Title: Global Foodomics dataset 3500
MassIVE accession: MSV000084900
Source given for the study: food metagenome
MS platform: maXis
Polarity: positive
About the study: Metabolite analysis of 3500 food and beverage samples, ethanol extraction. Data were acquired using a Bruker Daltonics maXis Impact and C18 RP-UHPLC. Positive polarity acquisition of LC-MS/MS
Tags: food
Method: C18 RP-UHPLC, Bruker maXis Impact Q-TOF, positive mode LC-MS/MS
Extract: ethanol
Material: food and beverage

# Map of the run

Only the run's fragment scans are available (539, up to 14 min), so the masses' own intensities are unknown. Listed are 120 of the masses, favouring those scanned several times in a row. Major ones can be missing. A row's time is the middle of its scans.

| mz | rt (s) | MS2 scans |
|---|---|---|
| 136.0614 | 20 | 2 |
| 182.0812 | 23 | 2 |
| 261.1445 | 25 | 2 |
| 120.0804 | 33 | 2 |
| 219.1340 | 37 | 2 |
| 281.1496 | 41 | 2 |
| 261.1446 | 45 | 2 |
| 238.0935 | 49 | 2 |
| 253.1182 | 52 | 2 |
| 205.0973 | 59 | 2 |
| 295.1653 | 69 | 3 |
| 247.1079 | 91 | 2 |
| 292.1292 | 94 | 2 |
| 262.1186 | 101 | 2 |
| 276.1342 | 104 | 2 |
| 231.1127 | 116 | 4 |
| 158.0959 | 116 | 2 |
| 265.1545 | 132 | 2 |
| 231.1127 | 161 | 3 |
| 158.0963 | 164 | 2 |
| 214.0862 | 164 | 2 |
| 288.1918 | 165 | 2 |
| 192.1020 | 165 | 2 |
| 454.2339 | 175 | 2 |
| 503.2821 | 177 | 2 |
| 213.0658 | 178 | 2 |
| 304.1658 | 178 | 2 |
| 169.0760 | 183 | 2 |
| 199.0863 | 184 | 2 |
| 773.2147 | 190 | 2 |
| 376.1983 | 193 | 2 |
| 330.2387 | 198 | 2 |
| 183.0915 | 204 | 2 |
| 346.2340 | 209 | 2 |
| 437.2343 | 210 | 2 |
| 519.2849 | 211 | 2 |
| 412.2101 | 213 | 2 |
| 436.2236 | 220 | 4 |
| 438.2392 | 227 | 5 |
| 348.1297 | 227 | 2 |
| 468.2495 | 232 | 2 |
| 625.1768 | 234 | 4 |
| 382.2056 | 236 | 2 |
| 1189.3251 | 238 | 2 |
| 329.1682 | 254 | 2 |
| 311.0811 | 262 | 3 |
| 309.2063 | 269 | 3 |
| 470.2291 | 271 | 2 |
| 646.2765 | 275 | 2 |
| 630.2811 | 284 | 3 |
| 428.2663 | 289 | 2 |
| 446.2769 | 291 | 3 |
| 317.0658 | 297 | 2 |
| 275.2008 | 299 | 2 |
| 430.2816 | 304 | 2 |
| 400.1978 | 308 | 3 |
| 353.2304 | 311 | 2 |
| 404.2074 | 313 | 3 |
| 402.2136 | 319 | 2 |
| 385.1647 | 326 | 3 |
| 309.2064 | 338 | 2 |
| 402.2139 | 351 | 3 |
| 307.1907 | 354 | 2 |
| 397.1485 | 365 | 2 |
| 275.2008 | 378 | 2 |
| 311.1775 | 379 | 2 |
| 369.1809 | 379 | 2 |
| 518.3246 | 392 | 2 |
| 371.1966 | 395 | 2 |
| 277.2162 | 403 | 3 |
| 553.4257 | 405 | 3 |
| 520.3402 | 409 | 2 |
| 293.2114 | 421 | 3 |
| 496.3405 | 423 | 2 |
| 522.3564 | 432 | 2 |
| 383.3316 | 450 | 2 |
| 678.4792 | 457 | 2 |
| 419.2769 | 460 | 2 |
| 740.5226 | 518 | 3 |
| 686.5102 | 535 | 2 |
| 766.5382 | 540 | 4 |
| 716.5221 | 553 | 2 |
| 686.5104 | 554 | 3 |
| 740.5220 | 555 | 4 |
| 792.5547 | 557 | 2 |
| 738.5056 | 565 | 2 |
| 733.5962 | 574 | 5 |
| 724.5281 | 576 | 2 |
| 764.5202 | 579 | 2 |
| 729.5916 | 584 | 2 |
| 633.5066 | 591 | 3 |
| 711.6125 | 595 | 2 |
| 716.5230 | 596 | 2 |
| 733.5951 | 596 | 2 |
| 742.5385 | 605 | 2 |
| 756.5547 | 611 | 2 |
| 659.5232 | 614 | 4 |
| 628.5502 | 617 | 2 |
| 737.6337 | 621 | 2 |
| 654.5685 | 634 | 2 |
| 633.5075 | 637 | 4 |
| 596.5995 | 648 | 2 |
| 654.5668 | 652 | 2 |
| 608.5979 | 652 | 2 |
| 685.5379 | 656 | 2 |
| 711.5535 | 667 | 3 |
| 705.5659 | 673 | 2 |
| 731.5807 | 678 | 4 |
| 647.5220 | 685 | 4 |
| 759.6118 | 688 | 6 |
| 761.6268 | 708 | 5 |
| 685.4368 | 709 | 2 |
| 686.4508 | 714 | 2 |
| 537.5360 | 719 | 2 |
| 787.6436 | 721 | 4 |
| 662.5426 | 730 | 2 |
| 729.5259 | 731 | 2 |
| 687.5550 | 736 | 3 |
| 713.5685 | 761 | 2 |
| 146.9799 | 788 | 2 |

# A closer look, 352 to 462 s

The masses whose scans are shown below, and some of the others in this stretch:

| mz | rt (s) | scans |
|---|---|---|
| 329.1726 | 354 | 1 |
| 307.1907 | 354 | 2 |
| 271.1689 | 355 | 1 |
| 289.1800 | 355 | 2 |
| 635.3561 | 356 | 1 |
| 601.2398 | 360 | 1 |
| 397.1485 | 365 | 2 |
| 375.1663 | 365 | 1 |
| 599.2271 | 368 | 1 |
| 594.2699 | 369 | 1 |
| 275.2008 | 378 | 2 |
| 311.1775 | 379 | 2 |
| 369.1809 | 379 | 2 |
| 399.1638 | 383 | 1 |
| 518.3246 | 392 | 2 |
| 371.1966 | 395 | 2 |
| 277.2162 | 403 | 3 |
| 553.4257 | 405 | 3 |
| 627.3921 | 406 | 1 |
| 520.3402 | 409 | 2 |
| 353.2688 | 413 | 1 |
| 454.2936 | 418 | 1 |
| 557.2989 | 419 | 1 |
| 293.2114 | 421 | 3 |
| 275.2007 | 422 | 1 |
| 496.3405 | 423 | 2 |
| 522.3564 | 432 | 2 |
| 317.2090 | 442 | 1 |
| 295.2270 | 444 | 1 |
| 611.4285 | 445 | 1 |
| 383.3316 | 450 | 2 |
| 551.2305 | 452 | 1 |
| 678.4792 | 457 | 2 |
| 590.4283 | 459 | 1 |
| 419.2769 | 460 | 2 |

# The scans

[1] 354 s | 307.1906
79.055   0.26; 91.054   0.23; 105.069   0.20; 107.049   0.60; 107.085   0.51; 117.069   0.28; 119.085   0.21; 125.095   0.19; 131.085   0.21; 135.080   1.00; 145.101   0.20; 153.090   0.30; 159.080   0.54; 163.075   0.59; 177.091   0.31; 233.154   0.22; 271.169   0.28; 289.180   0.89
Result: Tentatively the lipid FA 18:5;O2 (C18H26O4, [M+H]+).
Assigned peaks:
79.055 C6H7+
91.054 C7H7+
105.069 C8H9+
107.049 C7H7O+
107.085 C8H11+
117.069 C9H9+
119.085 C9H11+
125.095 C8H13O+
131.085 C10H11+
135.080 C9H11O+
145.101 C11H13+
153.090 C9H13O2+
159.080 C11H11O+
163.075 C10H11O2+
177.091 C11H13O2+
233.154 C15H21O2+ (loss of C3H6O2)
271.169 C18H23O2+ (loss of 2 H2O)
289.180 C18H25O3+ (loss of H2O)

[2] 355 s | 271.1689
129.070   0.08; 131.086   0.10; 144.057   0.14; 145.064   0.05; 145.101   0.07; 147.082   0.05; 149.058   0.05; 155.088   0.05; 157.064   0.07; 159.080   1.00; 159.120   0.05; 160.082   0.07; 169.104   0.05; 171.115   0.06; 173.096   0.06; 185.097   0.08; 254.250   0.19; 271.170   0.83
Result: Appears at about the same time as scan 1, and together they fit one molecule, C18H26O4, as [M+H]+ there and [M+H-2H2O]+ here. The ion is then C18H23O2+.
Assigned peaks:
129.070 C10H9+
144.057 C10H8O+•
145.064 C10H9O+
145.101 C11H13+
157.064 C11H9O+
159.080 C11H11O+
173.096 C12H13O+ (loss of C6H10O)
271.170 precursor
Chance of each structure for C18H22O2 [M+H]+:
0.13 7,8-didehydro-17beta-estradiol, CC12CCC3C(=CCc4cc(O)ccc43)C1CCC2O
0.04 CC12CCC3c4ccc(O)cc4CCC3C1CC(=O)C2
0.04 CC12CCC3c4ccc(O)cc4CCC3C1CC1OC12
0.03 CC12CCC3c4ccc(O)cc4CCC3C1C=CC2O
0.76 not listed

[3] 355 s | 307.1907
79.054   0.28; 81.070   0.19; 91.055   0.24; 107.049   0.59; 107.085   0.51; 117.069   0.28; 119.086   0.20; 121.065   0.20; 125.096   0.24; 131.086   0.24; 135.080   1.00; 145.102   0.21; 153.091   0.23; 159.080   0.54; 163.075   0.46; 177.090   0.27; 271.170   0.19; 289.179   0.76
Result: Tentatively the lipid FA 18:5;O2 (C18H26O4, [M+H]+).
Assigned peaks:
79.054 C6H7+
81.070 C6H9+
91.055 C7H7+
107.049 C7H7O+
107.085 C8H11+
117.069 C9H9+
119.086 C9H11+
121.065 C8H9O+
125.096 C8H13O+
131.086 C10H11+
135.080 C9H11O+
145.102 C11H13+
153.091 C9H13O2+
159.080 C11H11O+
163.075 C10H11O2+
177.090 C11H13O2+
289.179 C18H25O3+ (loss of H2O)

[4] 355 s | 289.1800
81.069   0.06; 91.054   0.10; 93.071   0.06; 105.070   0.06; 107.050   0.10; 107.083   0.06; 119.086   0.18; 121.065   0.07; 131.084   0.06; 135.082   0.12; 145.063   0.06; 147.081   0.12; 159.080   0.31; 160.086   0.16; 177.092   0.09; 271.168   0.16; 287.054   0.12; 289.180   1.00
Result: Elutes with scan 1, and together they fit one molecule, C18H26O4, as [M+H]+ there and [M+H-H2O]+ here. That would make the ion C18H25O3+.
Assigned peaks:
81.069 C6H9+
91.054 C7H7+
105.070 C8H9+
107.050 C7H7O+
119.086 C9H11+
121.065 C8H9O+
131.084 C10H11+
147.081 C10H11O+
159.080 C11H11O+
271.168 C18H23O2+ (loss of H2O)
289.180 precursor
Chance of each structure for C18H24O3 [M+H]+:
0.38 Estriol, CC12CCC3c4ccc(O)cc4CCC3C1CC(O)C2O
0.08 7alpha-hydroxy-17beta-estradiol, CC12CCC3c4ccc(O)cc4CC(O)C3C1CCC2O
0.05 CC12CCC3C4C=CC(=O)CC4=CCC3C1CC(O)C2O
0.49 not listed

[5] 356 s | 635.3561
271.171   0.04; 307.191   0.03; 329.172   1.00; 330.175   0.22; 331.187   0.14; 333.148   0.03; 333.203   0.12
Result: Elutes with scan 1, and together they fit one molecule, C18H26O4, as [M+H]+ there and [2M+Na]+ here. That would make the ion C36H52NaO8+.
Assigned peaks:
329.172 C18H26NaO4+
331.187 C18H28NaO4+
333.203 C18H30NaO4+

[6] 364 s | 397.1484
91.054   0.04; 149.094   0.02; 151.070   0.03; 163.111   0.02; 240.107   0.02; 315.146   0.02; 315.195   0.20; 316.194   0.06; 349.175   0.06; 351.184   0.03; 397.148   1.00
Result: Low-mass fragments fit 163.111 C11H15O+, 91.054 C7H7+.

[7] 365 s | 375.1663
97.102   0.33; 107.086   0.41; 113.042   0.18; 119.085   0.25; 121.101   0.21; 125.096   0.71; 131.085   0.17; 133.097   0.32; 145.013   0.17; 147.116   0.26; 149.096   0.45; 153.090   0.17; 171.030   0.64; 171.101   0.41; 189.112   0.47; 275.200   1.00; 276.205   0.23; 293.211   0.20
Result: Low-mass fragments fit 149.096 C10H13O+, 147.116 C11H15+, 145.013 C5H5O5+, 133.097 C5H13N2O2+, 131.085 C10H11+, 125.096 C8H13O+, 121.101 C9H13+, 119.085 C9H11+, 97.102 C7H13+.

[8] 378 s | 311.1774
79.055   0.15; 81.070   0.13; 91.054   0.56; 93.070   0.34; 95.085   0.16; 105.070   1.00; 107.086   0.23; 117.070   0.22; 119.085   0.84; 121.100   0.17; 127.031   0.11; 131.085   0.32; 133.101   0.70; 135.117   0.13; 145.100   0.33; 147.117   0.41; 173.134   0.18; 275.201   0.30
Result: Ion formula probably C18H28ClO2+.
Assigned peaks:
79.055 C6H7+
81.070 C6H9+
91.054 C7H7+
93.070 C7H9+
95.085 C7H11+
105.070 C8H9+
107.086 C8H11+
117.070 C9H9+
119.085 C9H11+
121.100 C9H13+
127.031 C7H8Cl+
131.085 C10H11+
133.101 C10H13+
135.117 C10H15+
145.100 C11H13+
147.117 C11H15+
275.201 C18H27O2+ (loss of HCl)

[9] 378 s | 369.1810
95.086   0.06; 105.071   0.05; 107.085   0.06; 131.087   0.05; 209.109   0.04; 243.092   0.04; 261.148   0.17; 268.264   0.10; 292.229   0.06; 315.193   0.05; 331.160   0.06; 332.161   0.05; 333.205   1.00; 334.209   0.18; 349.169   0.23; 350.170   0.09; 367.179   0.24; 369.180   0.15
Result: Low-mass fragments fit 107.085 C8H11+, 95.086 C7H11+.

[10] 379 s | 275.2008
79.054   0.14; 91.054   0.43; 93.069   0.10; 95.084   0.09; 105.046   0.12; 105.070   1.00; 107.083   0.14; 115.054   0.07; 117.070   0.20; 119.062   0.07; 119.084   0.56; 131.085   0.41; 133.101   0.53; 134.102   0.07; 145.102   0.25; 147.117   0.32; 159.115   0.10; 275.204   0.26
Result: The ion is C18H27O2+. Likely class: Fatty Acyls.
Assigned peaks:
79.054 C6H7+
91.054 C7H7+
93.069 C7H9+
105.070 C8H9+
115.054 C9H7+
117.070 C9H9+
131.085 C10H11+
133.101 C10H13+
147.117 C11H15+

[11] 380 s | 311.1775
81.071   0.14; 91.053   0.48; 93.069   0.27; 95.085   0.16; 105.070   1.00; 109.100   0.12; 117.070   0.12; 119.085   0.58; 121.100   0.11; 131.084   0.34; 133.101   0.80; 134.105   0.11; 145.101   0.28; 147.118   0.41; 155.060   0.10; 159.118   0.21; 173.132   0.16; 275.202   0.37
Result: Ion formula probably C18H28ClO2+.
Assigned peaks:
91.053 C7H7+
93.069 C7H9+
95.085 C7H11+
105.070 C8H9+
117.070 C9H9+
119.085 C9H11+
121.100 C9H13+
133.101 C10H13+
145.101 C11H13+
173.132 C13H17+

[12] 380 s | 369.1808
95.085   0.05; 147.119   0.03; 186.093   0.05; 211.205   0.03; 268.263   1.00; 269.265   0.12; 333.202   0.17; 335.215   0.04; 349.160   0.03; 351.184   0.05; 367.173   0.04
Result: Precursor loses HCl to 333.202. Low-mass fragments fit 95.085 C7H11+.

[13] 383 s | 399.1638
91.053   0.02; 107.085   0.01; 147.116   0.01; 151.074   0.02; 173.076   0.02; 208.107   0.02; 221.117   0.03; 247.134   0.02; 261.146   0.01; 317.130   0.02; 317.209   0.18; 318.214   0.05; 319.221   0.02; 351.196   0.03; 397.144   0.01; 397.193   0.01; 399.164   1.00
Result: Low-mass fragments fit 107.085 C8H11+, 91.053 C7H7+.

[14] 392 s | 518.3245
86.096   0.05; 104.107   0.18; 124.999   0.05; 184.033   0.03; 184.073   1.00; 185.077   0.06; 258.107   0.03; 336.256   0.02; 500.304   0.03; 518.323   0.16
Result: Level 3: LPC 18:3 | C26H48NO7P | [M+H]+.
Assigned peaks:
86.096 C5H12N+
104.107 C5H14NO+
124.999 C2H6O4P+
184.073 C5H15NO4P+
518.323 precursor

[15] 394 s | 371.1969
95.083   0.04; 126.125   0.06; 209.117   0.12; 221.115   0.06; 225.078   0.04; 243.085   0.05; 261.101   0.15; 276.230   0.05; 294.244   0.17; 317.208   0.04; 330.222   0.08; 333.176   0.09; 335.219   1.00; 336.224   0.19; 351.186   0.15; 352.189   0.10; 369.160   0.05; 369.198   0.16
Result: Ion formula probably C18H33ClNaO4+. A better scan would help confirm this.

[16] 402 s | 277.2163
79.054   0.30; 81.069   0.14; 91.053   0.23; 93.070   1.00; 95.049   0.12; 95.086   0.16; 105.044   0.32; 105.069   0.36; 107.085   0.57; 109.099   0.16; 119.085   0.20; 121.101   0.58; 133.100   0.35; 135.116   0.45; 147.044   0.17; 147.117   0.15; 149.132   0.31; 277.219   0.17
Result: The ion is C18H29O2+.
Assigned peaks:
79.054 C6H7+
81.069 C6H9+
93.070 C7H9+
95.049 C6H7O+
95.086 C7H11+
105.069 C8H9+
107.085 C8H11+
119.085 C9H11+
121.101 C9H13+
135.116 C10H15+
147.117 C11H15+
149.132 C11H17+

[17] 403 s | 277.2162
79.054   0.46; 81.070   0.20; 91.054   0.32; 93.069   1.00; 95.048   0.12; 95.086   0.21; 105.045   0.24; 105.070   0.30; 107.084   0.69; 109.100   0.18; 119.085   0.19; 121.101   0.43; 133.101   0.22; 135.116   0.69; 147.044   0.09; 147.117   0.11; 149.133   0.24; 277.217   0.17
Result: The ion is C18H29O2+.
Assigned peaks:
79.054 C6H7+
81.070 C6H9+
91.054 C7H7+
93.069 C7H9+
95.048 C6H7O+
95.086 C7H11+
105.070 C8H9+
107.084 C8H11+
109.100 C8H13+
119.085 C9H11+
121.101 C9H13+
133.101 C10H13+
135.116 C10H15+
147.117 C11H15+
149.133 C11H17+
277.217 precursor

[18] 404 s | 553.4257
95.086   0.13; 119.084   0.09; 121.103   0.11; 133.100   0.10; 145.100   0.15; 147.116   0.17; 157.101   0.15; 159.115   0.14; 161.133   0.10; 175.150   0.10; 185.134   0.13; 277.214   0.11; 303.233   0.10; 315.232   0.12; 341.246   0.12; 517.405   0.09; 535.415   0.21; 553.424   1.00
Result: Ion formula probably C36H57O4+.
Assigned peaks:
119.084 C9H11+
133.100 C10H13+
147.116 C11H15+
157.101 C12H13+
277.214 C18H29O2+
315.232 C21H31O2+
341.246 C23H33O2+
517.405 C36H53O2+ (loss of 2 H2O)
535.415 C36H55O3+ (loss of H2O)
553.424 precursor

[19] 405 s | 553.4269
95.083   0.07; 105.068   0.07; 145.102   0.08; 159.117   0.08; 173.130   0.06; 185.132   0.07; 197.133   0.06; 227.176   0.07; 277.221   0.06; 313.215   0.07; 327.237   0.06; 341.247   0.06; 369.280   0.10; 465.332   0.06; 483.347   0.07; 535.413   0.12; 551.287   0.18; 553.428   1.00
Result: Not annotated.

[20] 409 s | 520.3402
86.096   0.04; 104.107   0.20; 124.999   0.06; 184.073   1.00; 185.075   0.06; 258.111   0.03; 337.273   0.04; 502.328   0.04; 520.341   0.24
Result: Lipid: LPC 18:2 (C26H50NO7P, [M+H]+).
Assigned peaks:
104.107 C5H14NO+
124.999 C2H6O4P+
184.073 C5H15NO4P+
502.328 C26H49NO6P+ (loss of H2O)
520.341 precursor

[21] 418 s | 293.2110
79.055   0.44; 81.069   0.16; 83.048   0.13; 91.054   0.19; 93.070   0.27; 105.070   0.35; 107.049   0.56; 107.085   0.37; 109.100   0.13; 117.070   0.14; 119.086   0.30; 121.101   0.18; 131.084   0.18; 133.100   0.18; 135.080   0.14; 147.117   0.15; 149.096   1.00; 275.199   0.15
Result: Likely formula C18H28O3 ([M+H]+, ion C18H29O3+).
Assigned peaks:
79.055 C6H7+
81.069 C6H9+
83.048 C5H7O+
91.054 C7H7+
93.070 C7H9+
105.070 C8H9+
107.049 C7H7O+
107.085 C8H11+
109.100 C8H13+
117.070 C9H9+
119.086 C9H11+
121.101 C9H13+
133.100 C10H13+
135.080 C9H11O+
147.117 C11H15+
149.096 C10H13O+
275.199 C18H27O2+ (loss of H2O)

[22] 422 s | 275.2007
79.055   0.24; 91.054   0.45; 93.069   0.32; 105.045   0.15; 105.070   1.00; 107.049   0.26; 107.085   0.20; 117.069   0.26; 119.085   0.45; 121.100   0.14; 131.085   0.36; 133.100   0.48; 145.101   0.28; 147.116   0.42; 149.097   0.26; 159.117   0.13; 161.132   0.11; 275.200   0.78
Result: Comes out with scan 21, and together they fit one molecule, C18H28O3, as [M+H]+ there and [M+H-H2O]+ here. The ion is then C18H27O2+.
Assigned peaks:
79.055 C6H7+
91.054 C7H7+
93.069 C7H9+
105.070 C8H9+
107.049 C7H7O+
107.085 C8H11+
117.069 C9H9+
119.085 C9H11+
121.100 C9H13+
131.085 C10H11+
133.100 C10H13+
145.101 C11H13+
147.116 C11H15+
159.117 C12H15+
161.132 C12H17+
275.200 precursor

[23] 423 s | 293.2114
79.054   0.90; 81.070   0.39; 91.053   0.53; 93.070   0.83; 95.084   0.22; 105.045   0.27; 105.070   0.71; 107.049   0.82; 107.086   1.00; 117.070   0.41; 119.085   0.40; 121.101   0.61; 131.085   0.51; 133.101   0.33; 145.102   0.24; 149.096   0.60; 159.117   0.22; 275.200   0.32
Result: Likely formula C18H28O3 ([M+H]+, ion C18H29O3+).
Assigned peaks:
79.054 C6H7+
81.070 C6H9+
91.053 C7H7+
93.070 C7H9+
105.070 C8H9+
107.049 C7H7O+
107.086 C8H11+
117.070 C9H9+
119.085 C9H11+
121.101 C9H13+
131.085 C10H11+
133.101 C10H13+
145.102 C11H13+
149.096 C10H13O+
159.117 C12H15+
275.200 C18H27O2+ (loss of H2O)

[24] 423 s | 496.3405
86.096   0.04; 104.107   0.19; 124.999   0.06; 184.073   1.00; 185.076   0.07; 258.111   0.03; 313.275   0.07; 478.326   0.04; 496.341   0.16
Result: LPC 16:0, C24H50NO7P, [M+H]+; lysophosphatidylcholine by its class-specific fragments. Branching and the place of the chain on the backbone are not determined.
Assigned peaks:
104.107 C5H14NO+
124.999 C2H6O4P+
184.073 C5H15NO4P+
496.341 precursor

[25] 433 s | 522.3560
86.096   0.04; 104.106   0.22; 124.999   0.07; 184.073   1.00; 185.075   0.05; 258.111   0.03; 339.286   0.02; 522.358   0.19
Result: Level 3: LPC 18:1 | C26H52NO7P | [M+H]+.
Assigned peaks:
86.096 C5H12N+
104.106 C5H14NO+
124.999 C2H6O4P+
184.073 C5H15NO4P+
522.358 precursor

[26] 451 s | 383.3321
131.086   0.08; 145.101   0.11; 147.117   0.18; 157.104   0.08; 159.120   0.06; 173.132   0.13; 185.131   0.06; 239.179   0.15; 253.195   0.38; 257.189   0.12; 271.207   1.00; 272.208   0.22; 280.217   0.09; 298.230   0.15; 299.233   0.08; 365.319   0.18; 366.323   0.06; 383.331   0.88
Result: Ion formula probably C27H43O+.

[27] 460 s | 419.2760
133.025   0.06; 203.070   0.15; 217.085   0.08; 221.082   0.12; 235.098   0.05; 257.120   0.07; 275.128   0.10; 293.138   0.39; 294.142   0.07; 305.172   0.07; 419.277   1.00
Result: The ion is C23H40NaO5+. A better scan would help confirm this.

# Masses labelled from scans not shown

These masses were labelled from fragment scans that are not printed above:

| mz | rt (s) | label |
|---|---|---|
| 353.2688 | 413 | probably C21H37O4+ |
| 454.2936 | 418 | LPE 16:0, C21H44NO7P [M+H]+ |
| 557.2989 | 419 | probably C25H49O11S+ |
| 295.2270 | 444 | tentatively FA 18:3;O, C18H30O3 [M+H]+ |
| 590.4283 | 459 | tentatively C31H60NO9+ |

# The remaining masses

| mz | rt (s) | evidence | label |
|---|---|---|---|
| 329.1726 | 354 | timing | probably [M+Na]+ of the molecule that gives 307.1907 (tentatively FA 18:5;O2) |
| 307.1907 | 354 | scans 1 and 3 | tentatively FA 18:5;O2, C18H26O4 [M+H]+ |
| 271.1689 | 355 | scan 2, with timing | probably [M+H-2H2O]+ of the molecule that gives 307.1907 (tentatively FA 18:5;O2) |
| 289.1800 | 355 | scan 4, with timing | probably [M+H-H2O]+ of the molecule that gives 307.1907 (tentatively FA 18:5;O2) |
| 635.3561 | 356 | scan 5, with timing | probably [2M+Na]+ of the molecule that gives 307.1907 (tentatively FA 18:5;O2) |
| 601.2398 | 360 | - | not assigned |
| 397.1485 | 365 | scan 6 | not assigned |
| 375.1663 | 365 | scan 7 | not assigned |
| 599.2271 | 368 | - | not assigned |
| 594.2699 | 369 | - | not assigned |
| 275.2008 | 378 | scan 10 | C18H27O2+ |
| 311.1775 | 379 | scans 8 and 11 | tentatively C18H28ClO2+ |
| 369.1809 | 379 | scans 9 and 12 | not assigned |
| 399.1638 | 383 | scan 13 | not assigned |
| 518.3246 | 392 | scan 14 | LPC 18:3, C26H48NO7P [M+H]+ |
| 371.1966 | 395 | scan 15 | tentatively C18H33ClNaO4+ |
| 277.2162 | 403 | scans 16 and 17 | C18H29O2+ |
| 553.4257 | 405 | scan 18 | tentatively C36H57O4+ |
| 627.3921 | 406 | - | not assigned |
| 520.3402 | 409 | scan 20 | LPC 18:2, C26H50NO7P [M+H]+ |
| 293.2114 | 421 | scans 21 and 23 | probably C18H28O3 [M+H]+ |
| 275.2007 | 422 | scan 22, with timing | probably [M+H-H2O]+ of the molecule that gives 293.2114 (C18H28O3) |
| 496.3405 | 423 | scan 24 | LPC 16:0, C24H50NO7P [M+H]+ |
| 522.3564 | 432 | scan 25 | LPC 18:1, C26H52NO7P [M+H]+ |
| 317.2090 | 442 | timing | probably [M+Na]+ of the molecule that gives 295.2270 (tentatively FA 18:3;O) |
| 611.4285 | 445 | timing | probably [2M+Na]+ of the molecule that gives 295.2270 (tentatively FA 18:3;O) |
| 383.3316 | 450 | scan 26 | tentatively C27H43O+ |
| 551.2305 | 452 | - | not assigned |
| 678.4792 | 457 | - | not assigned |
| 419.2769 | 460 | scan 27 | probably C23H40NaO5+ |

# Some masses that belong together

- At 354 s, 5 masses probably come from one molecule, tentatively FA 18:5;O2 (C18H26O4): 307.1907 [M+H]+, 329.1726 [M+Na]+, 289.1800 [M+H-H2O]+, 271.1689 [M+H-2H2O]+ and 635.3561 [2M+Na]+.
- At 421 s, 2 masses probably come from one molecule, C18H28O3: 293.2114 [M+H]+ and 275.2007 [M+H-H2O]+.
- At 444 s, 3 masses probably come from one molecule, tentatively FA 18:3;O (C18H30O3): 295.2270 [M+H]+, 317.2090 [M+Na]+ and 611.4285 [2M+Na]+.